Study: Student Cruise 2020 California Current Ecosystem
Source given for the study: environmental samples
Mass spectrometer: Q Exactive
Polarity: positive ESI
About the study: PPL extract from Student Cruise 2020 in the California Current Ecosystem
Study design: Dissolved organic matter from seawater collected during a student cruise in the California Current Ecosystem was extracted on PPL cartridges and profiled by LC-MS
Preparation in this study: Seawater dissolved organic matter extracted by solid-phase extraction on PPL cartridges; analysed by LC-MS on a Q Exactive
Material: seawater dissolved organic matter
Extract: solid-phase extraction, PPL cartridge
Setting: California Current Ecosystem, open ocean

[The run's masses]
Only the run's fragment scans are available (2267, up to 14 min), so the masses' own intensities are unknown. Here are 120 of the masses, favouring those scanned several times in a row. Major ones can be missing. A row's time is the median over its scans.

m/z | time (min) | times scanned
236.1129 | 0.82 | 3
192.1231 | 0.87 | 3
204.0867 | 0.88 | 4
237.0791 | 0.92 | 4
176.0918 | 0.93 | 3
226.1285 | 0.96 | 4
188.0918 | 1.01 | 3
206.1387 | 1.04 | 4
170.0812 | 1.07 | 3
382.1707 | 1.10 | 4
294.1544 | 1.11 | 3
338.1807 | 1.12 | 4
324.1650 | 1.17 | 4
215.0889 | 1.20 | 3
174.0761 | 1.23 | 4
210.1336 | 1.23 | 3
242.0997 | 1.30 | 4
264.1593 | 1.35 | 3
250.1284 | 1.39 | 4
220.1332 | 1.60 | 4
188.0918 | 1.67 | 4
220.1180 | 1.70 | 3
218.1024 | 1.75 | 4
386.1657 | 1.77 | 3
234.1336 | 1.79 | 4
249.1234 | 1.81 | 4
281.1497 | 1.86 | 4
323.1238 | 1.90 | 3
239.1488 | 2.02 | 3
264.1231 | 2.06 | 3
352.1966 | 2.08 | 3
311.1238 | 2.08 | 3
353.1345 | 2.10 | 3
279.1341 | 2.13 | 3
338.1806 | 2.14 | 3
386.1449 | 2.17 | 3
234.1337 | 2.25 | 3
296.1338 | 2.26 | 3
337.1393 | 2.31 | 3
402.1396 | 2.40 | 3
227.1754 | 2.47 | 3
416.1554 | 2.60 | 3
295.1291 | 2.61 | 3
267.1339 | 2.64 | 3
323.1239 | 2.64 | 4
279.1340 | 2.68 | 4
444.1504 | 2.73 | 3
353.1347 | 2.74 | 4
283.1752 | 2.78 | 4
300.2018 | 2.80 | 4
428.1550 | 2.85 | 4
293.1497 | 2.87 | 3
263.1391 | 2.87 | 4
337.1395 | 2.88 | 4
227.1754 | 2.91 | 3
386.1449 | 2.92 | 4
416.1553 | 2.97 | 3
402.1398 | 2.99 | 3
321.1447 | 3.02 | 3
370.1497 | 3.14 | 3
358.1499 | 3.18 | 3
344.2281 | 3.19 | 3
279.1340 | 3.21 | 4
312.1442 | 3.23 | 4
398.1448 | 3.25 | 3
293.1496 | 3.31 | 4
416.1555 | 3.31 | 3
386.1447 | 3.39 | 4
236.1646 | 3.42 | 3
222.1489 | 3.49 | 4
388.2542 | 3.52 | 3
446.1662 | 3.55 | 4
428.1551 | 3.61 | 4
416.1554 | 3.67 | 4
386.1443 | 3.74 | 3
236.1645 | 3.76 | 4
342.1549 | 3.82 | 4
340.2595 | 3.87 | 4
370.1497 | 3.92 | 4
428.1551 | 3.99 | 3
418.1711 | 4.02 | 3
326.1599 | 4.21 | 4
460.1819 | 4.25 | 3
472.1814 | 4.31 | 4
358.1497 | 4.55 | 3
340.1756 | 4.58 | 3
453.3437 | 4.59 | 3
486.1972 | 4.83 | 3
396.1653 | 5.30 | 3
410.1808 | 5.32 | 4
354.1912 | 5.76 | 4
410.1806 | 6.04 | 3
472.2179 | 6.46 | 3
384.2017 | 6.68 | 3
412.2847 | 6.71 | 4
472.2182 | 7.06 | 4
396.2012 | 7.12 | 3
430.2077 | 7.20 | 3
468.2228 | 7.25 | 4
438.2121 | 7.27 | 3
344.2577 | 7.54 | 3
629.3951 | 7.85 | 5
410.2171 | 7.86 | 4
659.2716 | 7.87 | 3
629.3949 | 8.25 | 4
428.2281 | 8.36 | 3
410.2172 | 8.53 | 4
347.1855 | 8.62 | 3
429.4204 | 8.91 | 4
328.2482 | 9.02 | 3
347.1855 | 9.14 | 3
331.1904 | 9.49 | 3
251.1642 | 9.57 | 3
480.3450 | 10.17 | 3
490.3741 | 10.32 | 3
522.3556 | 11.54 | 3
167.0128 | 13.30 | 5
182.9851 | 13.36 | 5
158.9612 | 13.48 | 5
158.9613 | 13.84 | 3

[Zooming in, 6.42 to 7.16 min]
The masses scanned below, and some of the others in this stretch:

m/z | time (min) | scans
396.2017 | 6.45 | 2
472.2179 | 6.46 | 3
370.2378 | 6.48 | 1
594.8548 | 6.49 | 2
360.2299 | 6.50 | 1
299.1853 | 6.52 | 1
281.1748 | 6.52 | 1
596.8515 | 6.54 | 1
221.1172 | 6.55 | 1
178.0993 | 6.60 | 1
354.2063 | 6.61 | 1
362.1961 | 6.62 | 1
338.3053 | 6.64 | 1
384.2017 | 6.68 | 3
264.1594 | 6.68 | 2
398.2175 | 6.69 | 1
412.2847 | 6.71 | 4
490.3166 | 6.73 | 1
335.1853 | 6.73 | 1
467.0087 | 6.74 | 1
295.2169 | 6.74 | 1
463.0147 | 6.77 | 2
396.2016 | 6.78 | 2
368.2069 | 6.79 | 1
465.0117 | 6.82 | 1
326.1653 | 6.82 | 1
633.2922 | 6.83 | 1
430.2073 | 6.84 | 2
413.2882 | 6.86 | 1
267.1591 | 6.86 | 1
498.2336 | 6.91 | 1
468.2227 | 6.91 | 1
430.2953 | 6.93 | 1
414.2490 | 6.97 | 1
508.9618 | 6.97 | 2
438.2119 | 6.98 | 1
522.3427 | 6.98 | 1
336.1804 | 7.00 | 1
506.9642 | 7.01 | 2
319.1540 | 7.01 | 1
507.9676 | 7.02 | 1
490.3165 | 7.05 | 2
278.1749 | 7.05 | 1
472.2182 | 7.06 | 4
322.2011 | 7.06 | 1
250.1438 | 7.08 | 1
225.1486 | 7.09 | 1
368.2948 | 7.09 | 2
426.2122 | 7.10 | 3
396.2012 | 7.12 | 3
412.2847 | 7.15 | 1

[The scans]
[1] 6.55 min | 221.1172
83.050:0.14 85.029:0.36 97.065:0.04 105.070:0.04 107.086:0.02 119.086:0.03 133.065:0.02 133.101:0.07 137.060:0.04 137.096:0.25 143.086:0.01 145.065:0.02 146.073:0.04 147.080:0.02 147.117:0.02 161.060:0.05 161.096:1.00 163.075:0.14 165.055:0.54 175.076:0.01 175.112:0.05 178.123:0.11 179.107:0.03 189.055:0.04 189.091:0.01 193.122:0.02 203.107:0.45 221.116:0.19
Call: Composition C13H17O3+; not identified further.
Peaks: 83.050 C5H7O+; 85.029 C4H5O2+; 105.070 C8H9+; 133.101 C10H13+; 137.096 C9H13O+; 161.060 C10H9O2+; 161.096 C11H13O+; 163.075 C10H11O2+; 165.055 C9H9O3+; 175.112 C12H15O+; 203.107 C13H15O2+; 221.116 precursor

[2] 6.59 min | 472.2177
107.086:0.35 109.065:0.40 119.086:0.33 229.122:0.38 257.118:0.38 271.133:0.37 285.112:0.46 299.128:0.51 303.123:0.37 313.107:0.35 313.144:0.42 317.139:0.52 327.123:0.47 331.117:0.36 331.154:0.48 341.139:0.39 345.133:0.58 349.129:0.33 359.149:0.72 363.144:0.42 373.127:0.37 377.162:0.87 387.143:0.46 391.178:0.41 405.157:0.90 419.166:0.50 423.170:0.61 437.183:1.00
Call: C22H34NO10+; most likely C22H30O10 as [M+NH4]+. No structure assigned.
Peaks: 107.086 C8H11+; 109.065 C7H9O+; 119.086 C9H11+; 229.122 C15H17O2+; 257.118 C16H17O3+; 313.144 C19H21O4+; 331.154 C19H23O5+; 341.139 C20H21O5+; 359.149 C20H23O6+; 377.162 C20H25O7+; 391.178 C21H27O7+; 405.157 C21H25O8+; 437.183 C22H29O9+

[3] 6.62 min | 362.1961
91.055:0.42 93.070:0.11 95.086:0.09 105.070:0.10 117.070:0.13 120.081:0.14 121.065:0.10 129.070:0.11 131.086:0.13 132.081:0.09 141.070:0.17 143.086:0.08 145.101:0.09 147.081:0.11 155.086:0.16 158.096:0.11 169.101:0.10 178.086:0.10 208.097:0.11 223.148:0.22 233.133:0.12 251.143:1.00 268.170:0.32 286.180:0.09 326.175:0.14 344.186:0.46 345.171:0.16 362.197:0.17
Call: Composition C20H28NO5+; not identified further.
Peaks: 91.055 C7H7+; 93.070 C7H9+; 95.086 C7H11+; 105.070 C8H9+; 117.070 C9H9+; 120.081 C8H10N+; 121.065 C8H9O+; 129.070 C10H9+; 131.086 C10H11+; 132.081 C9H10N+; 141.070 C11H9+; 143.086 C11H11+; 145.101 C11H13+; 147.081 C10H11O+; 155.086 C12H11+; 158.096 C11H12N+; 169.101 C13H13+; 178.086 C10H12NO2+; 208.097 C11H14NO3+; 223.148 C17H19+; 233.133 C18H17+; 251.143 C18H19O+; 268.170 C18H22NO+; 286.180 C18H24NO2+; 326.175 C20H24NO3+; 344.186 C20H26NO4+; 345.171 C20H25O5+; 362.197 precursor

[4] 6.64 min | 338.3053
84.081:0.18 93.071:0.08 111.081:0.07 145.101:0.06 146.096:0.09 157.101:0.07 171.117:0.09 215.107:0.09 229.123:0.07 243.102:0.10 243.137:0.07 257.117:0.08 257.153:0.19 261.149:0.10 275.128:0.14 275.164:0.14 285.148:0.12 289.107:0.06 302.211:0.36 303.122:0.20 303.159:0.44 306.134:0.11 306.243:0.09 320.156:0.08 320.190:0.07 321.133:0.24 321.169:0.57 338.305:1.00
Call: By mass alone: 111.081 C7H11O+, 93.071 C7H9+, 84.081 C5H10N+. Often a marker: 84.081 (lysine or pipecolate immonium); isomers are possible. No formula scored well. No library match.

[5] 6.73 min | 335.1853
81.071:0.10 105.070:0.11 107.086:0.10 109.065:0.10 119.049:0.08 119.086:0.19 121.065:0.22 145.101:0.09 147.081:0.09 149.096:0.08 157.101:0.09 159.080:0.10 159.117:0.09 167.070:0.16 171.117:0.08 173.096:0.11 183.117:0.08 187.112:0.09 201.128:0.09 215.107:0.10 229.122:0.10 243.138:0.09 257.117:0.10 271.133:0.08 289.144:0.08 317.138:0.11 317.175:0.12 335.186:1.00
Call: Composition C19H27O5+; not identified further.
Peaks: 81.071 C6H9+; 105.070 C8H9+; 107.086 C8H11+; 109.065 C7H9O+; 119.049 C8H7O+; 119.086 C9H11+; 121.065 C8H9O+; 145.101 C11H13+; 147.081 C10H11O+; 149.096 C10H13O+; 157.101 C12H13+; 159.080 C11H11O+; 159.117 C12H15+; 167.070 C9H11O3+; 171.117 C13H15+; 173.096 C12H13O+; 183.117 C14H15+; 187.112 C13H15O+; 201.128 C14H17O+; 215.107 C14H15O2+; 243.138 C16H19O2+; 257.117 C16H17O3+; 271.133 C17H19O3+; 289.144 C17H21O4+; 317.175 C19H25O4+; 335.186 precursor

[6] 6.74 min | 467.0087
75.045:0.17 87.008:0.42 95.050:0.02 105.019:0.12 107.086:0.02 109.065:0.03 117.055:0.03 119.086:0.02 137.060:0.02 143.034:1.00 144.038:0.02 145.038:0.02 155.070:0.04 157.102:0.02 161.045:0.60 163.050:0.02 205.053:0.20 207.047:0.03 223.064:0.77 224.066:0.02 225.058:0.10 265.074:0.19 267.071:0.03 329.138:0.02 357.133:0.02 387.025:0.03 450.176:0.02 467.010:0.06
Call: By mass alone: 143.034 C6H7O4+, 105.019 C3H5O4+, 87.008 C3H3O3+, 75.045 C3H7O2+. No formula scored well. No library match.

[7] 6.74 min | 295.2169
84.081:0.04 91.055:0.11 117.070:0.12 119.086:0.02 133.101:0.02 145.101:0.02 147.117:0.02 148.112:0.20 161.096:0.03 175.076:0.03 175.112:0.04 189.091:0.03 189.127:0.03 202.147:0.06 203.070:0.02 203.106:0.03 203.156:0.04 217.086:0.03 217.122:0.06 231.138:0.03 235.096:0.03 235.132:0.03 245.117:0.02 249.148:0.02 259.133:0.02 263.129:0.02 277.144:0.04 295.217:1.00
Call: Composition C20H27N2+; not identified further.
Peaks: 84.081 C5H10N+; 91.055 C7H7+; 117.070 C9H9+; 119.086 C9H11+; 133.101 C10H13+; 145.101 C11H13+; 147.117 C11H15+; 148.112 C10H14N+; 202.147 C13H18N2+•; 203.156 C13H19N2+; 295.217 precursor

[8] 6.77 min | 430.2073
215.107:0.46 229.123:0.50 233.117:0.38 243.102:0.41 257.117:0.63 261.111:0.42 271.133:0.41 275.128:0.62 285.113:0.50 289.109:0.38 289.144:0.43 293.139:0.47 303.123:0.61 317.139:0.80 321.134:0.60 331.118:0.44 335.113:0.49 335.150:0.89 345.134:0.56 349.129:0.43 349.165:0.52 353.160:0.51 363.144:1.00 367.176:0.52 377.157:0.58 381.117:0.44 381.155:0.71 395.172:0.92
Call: C20H32NO9+; most likely C20H28O9 as [M+NH4]+. No structure assigned.
Peaks: 215.107 C14H15O2+; 229.123 C15H17O2+; 271.133 C17H19O3+; 285.113 C17H17O4+; 289.144 C17H21O4+; 293.139 C16H21O5+; 303.123 C17H19O5+; 317.139 C18H21O5+; 321.134 C17H21O6+; 331.118 C18H19O6+; 335.150 C18H23O6+; 345.134 C19H21O6+; 349.129 C18H21O7+; 349.165 C19H25O6+; 353.160 C18H25O7+; 363.144 C19H23O7+; 367.176 C19H27O7+; 381.155 C19H25O8+; 395.172 C20H27O8+

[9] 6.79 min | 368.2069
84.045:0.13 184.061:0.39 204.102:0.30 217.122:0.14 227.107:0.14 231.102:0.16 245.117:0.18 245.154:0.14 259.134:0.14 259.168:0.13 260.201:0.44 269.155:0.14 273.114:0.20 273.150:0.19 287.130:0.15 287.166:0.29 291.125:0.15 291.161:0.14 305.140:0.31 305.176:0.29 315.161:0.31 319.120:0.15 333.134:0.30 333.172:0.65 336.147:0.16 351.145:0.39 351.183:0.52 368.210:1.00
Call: Composition C19H30NO6+; not identified further.
Peaks: 184.061 C8H10NO4+; 204.102 C12H14NO2+; 217.122 C14H17O2+; 245.154 C16H21O2+; 259.134 C16H19O3+; 260.201 C17H26NO+; 269.155 C18H21O2+; 273.114 C16H17O4+; 273.150 C17H21O3+; 287.130 C17H19O4+; 287.166 C18H23O3+; 291.125 C16H19O5+; 291.161 C17H23O4+; 305.140 C17H21O5+; 305.176 C18H25O4+; 315.161 C19H23O4+; 333.172 C19H25O5+; 368.210 precursor

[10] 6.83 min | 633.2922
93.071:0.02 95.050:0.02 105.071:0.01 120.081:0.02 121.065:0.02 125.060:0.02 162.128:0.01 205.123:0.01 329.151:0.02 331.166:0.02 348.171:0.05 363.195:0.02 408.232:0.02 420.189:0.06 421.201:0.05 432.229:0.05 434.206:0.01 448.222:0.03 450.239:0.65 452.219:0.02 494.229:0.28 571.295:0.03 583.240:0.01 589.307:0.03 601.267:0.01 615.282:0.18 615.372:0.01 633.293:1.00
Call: C34H41N4O8+; most likely C34H40N4O8 as [M+H]+. No structure assigned. Class: Tetrapyrroles and derivatives.
Peaks: 348.171 C21H22N3O2+; 432.229 C26H30N3O3+; 450.239 C26H32N3O4+; 494.229 C27H32N3O6+; 571.295 C33H39N4O5+; 615.282 C34H39N4O7+; 633.293 precursor

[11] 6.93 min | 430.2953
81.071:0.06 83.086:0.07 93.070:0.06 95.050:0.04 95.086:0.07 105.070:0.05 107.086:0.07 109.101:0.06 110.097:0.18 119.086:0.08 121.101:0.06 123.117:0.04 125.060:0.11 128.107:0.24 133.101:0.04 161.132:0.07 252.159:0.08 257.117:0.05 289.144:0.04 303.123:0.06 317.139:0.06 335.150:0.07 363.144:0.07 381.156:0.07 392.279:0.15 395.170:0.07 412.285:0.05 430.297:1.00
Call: Composition C26H40NO4+; not identified further.
Peaks: 81.071 C6H9+; 83.086 C6H11+; 93.070 C7H9+; 95.050 C6H7O+; 95.086 C7H11+; 105.070 C8H9+; 107.086 C8H11+; 109.101 C8H13+; 110.097 C7H12N+; 119.086 C9H11+; 121.101 C9H13+; 123.117 C9H15+; 125.060 C7H9O2+; 128.107 C7H14NO+; 133.101 C10H13+; 161.132 C12H17+; 289.144 C17H21O4+; 412.285 C26H38NO3+; 430.297 precursor

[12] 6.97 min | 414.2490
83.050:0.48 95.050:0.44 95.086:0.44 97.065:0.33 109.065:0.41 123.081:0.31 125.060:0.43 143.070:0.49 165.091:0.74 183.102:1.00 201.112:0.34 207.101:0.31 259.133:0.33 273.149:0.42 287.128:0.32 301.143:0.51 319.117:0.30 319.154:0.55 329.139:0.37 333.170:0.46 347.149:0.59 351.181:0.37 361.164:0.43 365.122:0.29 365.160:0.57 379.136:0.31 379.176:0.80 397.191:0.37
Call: Composition C21H36NO7+; not identified further.
Peaks: 83.050 C5H7O+; 95.050 C6H7O+; 95.086 C7H11+; 97.065 C6H9O+; 109.065 C7H9O+; 123.081 C8H11O+; 125.060 C7H9O2+; 143.070 C7H11O3+; 165.091 C10H13O2+; 183.102 C10H15O3+; 201.112 C10H17O4+; 207.101 C12H15O3+; 319.154 C18H23O5+; 351.181 C19H27O6+

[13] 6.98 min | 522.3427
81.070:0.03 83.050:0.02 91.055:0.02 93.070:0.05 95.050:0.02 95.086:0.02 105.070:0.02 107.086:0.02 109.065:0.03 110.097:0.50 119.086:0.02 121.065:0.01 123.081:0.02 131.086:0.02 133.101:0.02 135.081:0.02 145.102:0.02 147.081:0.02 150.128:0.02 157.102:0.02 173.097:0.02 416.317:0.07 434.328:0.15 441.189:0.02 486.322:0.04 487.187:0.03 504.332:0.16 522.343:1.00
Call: Composition C29H48NO7+; not identified further.
Peaks: 81.070 C6H9+; 83.050 C5H7O+; 93.070 C7H9+; 105.070 C8H9+; 107.086 C8H11+; 109.065 C7H9O+; 110.097 C7H12N+; 119.086 C9H11+; 133.101 C10H13+; 416.317 C26H42NO3+; 434.328 C26H44NO4+; 486.322 C29H44NO5+; 504.332 C29H46NO6+; 522.343 precursor

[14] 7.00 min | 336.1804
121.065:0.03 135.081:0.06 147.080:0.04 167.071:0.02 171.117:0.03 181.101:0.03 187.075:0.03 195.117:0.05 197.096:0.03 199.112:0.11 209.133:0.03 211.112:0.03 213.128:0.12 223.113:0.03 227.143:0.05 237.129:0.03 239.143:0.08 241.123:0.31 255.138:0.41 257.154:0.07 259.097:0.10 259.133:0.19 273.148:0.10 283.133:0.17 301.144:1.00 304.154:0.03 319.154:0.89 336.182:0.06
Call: C18H26NO5+; most likely C18H22O5 as [M+NH4]+. No structure assigned.
Peaks: 135.081 C9H11O+; 195.117 C15H15+; 199.112 C14H15O+; 213.128 C15H17O+; 227.143 C16H19O+; 239.143 C17H19O+; 241.123 C16H17O2+; 255.138 C17H19O2+; 257.154 C17H21O2+; 259.097 C15H15O4+; 259.133 C16H19O3+; 283.133 C18H19O3+; 301.144 C18H21O4+; 336.182 precursor

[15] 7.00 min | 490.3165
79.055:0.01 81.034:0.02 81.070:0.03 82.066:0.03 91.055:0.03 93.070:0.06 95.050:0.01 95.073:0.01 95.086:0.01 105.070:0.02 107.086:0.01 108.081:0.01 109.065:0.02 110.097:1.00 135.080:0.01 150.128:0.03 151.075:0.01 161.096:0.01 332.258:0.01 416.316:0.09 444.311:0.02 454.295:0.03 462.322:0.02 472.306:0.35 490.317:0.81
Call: Composition C28H44NO6+; not identified further.
Chance of each structure for C28H43NO6 [M+H]+: Borrelidin, CC1CC(C)CC(C)C(O)C(C#N)=CC=CCC(C2CCCC2C(=O)O)OC(=O)CC(O)C(C)C1, p=0.14; none of these, p=0.86
Peaks: 93.070 C7H9+; 110.097 C7H12N+; 490.317 precursor

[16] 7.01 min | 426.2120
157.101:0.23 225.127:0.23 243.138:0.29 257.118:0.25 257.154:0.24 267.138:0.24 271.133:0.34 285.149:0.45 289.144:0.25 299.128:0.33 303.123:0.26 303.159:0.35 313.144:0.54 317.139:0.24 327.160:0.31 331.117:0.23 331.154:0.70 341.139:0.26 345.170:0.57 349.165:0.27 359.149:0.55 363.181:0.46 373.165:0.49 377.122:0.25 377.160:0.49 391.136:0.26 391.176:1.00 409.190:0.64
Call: C21H32NO8+; most likely C21H28O8 as [M+NH4]+. No structure assigned.
Peaks: 157.101 C12H13+; 225.127 C16H17O+; 243.138 C16H19O2+; 267.138 C18H19O2+; 285.149 C18H21O3+; 289.144 C17H21O4+; 299.128 C18H19O4+; 303.159 C18H23O4+; 313.144 C19H21O4+; 317.139 C18H21O5+; 327.160 C20H23O4+; 331.154 C19H23O5+; 341.139 C20H21O5+; 345.170 C20H25O5+; 349.165 C19H25O6+; 359.149 C20H23O6+; 363.181 C20H27O6+; 377.160 C20H25O7+; 391.176 C21H27O7+

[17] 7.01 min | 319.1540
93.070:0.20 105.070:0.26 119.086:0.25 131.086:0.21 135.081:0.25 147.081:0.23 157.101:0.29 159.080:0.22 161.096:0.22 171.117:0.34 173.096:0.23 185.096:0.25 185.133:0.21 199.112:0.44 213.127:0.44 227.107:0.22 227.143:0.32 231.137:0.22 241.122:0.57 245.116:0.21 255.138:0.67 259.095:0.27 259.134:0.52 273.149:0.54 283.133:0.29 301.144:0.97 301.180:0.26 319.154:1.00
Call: Appears at about the same time as scan 14, and together they fit one molecule, C18H22O5, as [M+NH4]+ there and [M+H]+ here. So this ion is probably C18H23O5+.
Peaks: 93.070 C7H9+; 105.070 C8H9+; 119.086 C9H11+; 131.086 C10H11+; 135.081 C9H11O+; 147.081 C10H11O+; 157.101 C12H13+; 159.080 C11H11O+; 161.096 C11H13O+; 171.117 C13H15+; 173.096 C12H13O+; 185.096 C13H13O+; 185.133 C14H17+; 199.112 C14H15O+; 213.127 C15H17O+; 227.107 C15H15O2+; 241.122 C16H17O2+; 259.134 C16H19O3+; 273.149 C17H21O3+; 283.133 C18H19O3+; 301.144 C18H21O4+; 319.154 precursor

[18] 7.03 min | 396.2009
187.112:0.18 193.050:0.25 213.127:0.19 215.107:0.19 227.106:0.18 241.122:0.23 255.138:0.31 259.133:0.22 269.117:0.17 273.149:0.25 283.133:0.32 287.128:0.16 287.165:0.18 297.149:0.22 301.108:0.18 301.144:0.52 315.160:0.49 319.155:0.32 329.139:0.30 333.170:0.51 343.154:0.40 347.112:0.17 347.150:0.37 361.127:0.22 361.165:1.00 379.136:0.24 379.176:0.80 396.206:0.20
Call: C20H30NO7+; most likely C20H26O7 as [M+NH4]+. No structure assigned.
Peaks: 187.112 C13H15O+; 193.050 C10H9O4+; 215.107 C14H15O2+; 255.138 C17H19O2+; 259.133 C16H19O3+; 269.117 C17H17O3+; 273.149 C17H21O3+; 283.133 C18H19O3+; 287.128 C17H19O4+; 287.165 C18H23O3+; 297.149 C19H21O3+; 301.108 C17H17O5+; 301.144 C18H21O4+; 315.160 C19H23O4+; 319.155 C18H23O5+; 329.139 C19H21O5+; 333.170 C19H25O5+; 343.154 C20H23O5+; 347.150 C19H23O6+; 361.165 C20H25O6+; 379.176 C20H27O7+; 396.206 precursor

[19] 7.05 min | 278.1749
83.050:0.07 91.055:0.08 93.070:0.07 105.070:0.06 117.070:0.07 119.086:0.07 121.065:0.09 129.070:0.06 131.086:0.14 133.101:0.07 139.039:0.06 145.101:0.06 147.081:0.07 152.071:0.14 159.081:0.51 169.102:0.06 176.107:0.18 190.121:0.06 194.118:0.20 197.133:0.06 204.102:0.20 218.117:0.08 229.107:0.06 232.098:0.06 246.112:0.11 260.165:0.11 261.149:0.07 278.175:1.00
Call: Composition C16H24NO3+; not identified further.
Peaks: 83.050 C5H7O+; 91.055 C7H7+; 93.070 C7H9+; 105.070 C8H9+; 117.070 C9H9+; 119.086 C9H11+; 121.065 C8H9O+; 129.070 C10H9+; 131.086 C10H11+; 133.101 C10H13+; 139.039 C7H7O3+; 145.101 C11H13+; 147.081 C10H11O+; 152.071 C8H10NO2+; 159.081 C11H11O+; 169.102 C13H13+; 176.107 C11H14NO+; 194.118 C11H16NO2+; 197.133 C15H17+; 204.102 C12H14NO2+; 260.165 C16H22NO2+; 261.149 C16H21O3+; 278.175 precursor

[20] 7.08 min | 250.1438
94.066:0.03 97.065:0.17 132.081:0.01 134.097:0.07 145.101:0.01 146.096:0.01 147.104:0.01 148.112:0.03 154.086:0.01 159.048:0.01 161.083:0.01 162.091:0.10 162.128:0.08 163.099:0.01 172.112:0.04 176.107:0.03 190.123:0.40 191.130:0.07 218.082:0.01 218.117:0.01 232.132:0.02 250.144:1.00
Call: Composition C14H20NO3+; not identified further.
Peaks: 94.066 C6H8N+; 97.065 C6H9O+; 134.097 C9H12N+; 148.112 C10H14N+; 162.091 C10H12NO+; 162.128 C11H16N+; 172.112 C12H14N+; 176.107 C11H14NO+; 190.123 C12H16NO+; 191.130 C12H17NO+•; 250.144 precursor

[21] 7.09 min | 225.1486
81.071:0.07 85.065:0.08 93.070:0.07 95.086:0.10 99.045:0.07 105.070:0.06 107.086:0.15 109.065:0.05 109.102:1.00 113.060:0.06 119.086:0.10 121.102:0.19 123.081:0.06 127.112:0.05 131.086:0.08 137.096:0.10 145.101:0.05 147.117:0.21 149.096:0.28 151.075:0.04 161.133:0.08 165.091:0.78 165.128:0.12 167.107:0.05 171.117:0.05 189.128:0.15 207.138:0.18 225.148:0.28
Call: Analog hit: 7-methylidene-10-oxo-4-propan-2-ylundec-5-enoic acid | C=C(C=CC(CCC(=O)O)C(C)C)CCC(C)=O | [M+H]+ | delta -28.0313 | -C2H4. Likely C13H20O3, observed as [M+H]+. The scaffold is a hypothesis.
Peaks: 81.071 C6H9+; 85.065 C5H9O+; 93.070 C7H9+; 95.086 C7H11+; 99.045 C5H7O2+; 105.070 C8H9+; 107.086 C8H11+; 109.065 C7H9O+; 109.102 C8H13+; 113.060 C6H9O2+; 119.086 C9H11+; 121.102 C9H13+; 123.081 C8H11O+; 127.112 C8H15O+; 131.086 C10H11+; 137.096 C9H13O+; 145.101 C11H13+; 147.117 C11H15+; 149.096 C10H13O+; 151.075 C9H11O2+; 161.133 C12H17+; 165.091 C10H13O2+; 165.128 C11H17O+; 167.107 C10H15O2+; 171.117 C13H15+; 189.128 C13H17O+; 207.138 C13H19O2+; 225.148 precursor

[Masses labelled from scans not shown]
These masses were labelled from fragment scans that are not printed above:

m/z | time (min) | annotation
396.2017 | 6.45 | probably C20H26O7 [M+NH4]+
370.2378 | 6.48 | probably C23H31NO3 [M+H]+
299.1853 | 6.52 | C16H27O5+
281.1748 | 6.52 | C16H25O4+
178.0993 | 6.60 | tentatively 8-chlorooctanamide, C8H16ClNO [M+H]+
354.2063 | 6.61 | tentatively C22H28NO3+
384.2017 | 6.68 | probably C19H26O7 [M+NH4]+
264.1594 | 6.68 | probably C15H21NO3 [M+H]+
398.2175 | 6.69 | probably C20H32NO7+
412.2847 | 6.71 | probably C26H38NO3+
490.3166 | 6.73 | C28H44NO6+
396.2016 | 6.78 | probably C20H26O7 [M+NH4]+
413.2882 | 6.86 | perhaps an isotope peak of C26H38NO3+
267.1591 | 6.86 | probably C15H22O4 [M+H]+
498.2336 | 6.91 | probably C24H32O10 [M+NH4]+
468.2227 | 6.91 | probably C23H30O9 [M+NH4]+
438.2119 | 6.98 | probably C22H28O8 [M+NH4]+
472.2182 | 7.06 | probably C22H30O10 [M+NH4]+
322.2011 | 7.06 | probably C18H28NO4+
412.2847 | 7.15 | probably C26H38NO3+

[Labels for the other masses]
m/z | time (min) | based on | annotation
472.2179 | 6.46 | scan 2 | probably C22H30O10 [M+NH4]+
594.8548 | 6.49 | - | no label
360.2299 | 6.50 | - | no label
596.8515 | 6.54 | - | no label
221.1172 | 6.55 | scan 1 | C13H17O3+
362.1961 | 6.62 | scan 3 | C20H28NO5+
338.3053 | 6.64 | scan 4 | no label
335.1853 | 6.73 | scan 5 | C19H27O5+
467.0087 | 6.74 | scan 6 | no label
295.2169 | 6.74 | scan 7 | C20H27N2+
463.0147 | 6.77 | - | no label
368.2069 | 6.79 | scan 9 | C19H30NO6+
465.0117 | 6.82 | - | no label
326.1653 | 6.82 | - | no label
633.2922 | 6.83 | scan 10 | probably C34H40N4O8 [M+H]+
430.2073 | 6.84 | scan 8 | probably C20H28O9 [M+NH4]+
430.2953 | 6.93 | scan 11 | C26H40NO4+
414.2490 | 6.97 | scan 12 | C21H36NO7+
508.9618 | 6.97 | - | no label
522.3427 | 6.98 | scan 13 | C29H48NO7+
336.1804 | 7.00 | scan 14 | probably C18H22O5 [M+NH4]+
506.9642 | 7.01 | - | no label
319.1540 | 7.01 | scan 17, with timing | probably [M+H]+ of the molecule that gives 336.1804 (C18H22O5)
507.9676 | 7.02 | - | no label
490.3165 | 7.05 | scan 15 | C28H44NO6+
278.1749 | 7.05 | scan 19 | C16H24NO3+
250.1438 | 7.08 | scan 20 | C14H20NO3+
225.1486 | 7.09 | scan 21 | probably C13H20O3 [M+H]+
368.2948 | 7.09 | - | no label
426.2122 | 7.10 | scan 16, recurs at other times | probably C21H28O8 [M+NH4]+ (perhaps background, or a peak's tail)
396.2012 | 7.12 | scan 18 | probably C20H26O7 [M+NH4]+

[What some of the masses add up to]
- At 7.00 min, 2 masses probably come from one molecule, C18H22O5: 336.1804 [M+NH4]+ and 319.1540 [M+H]+.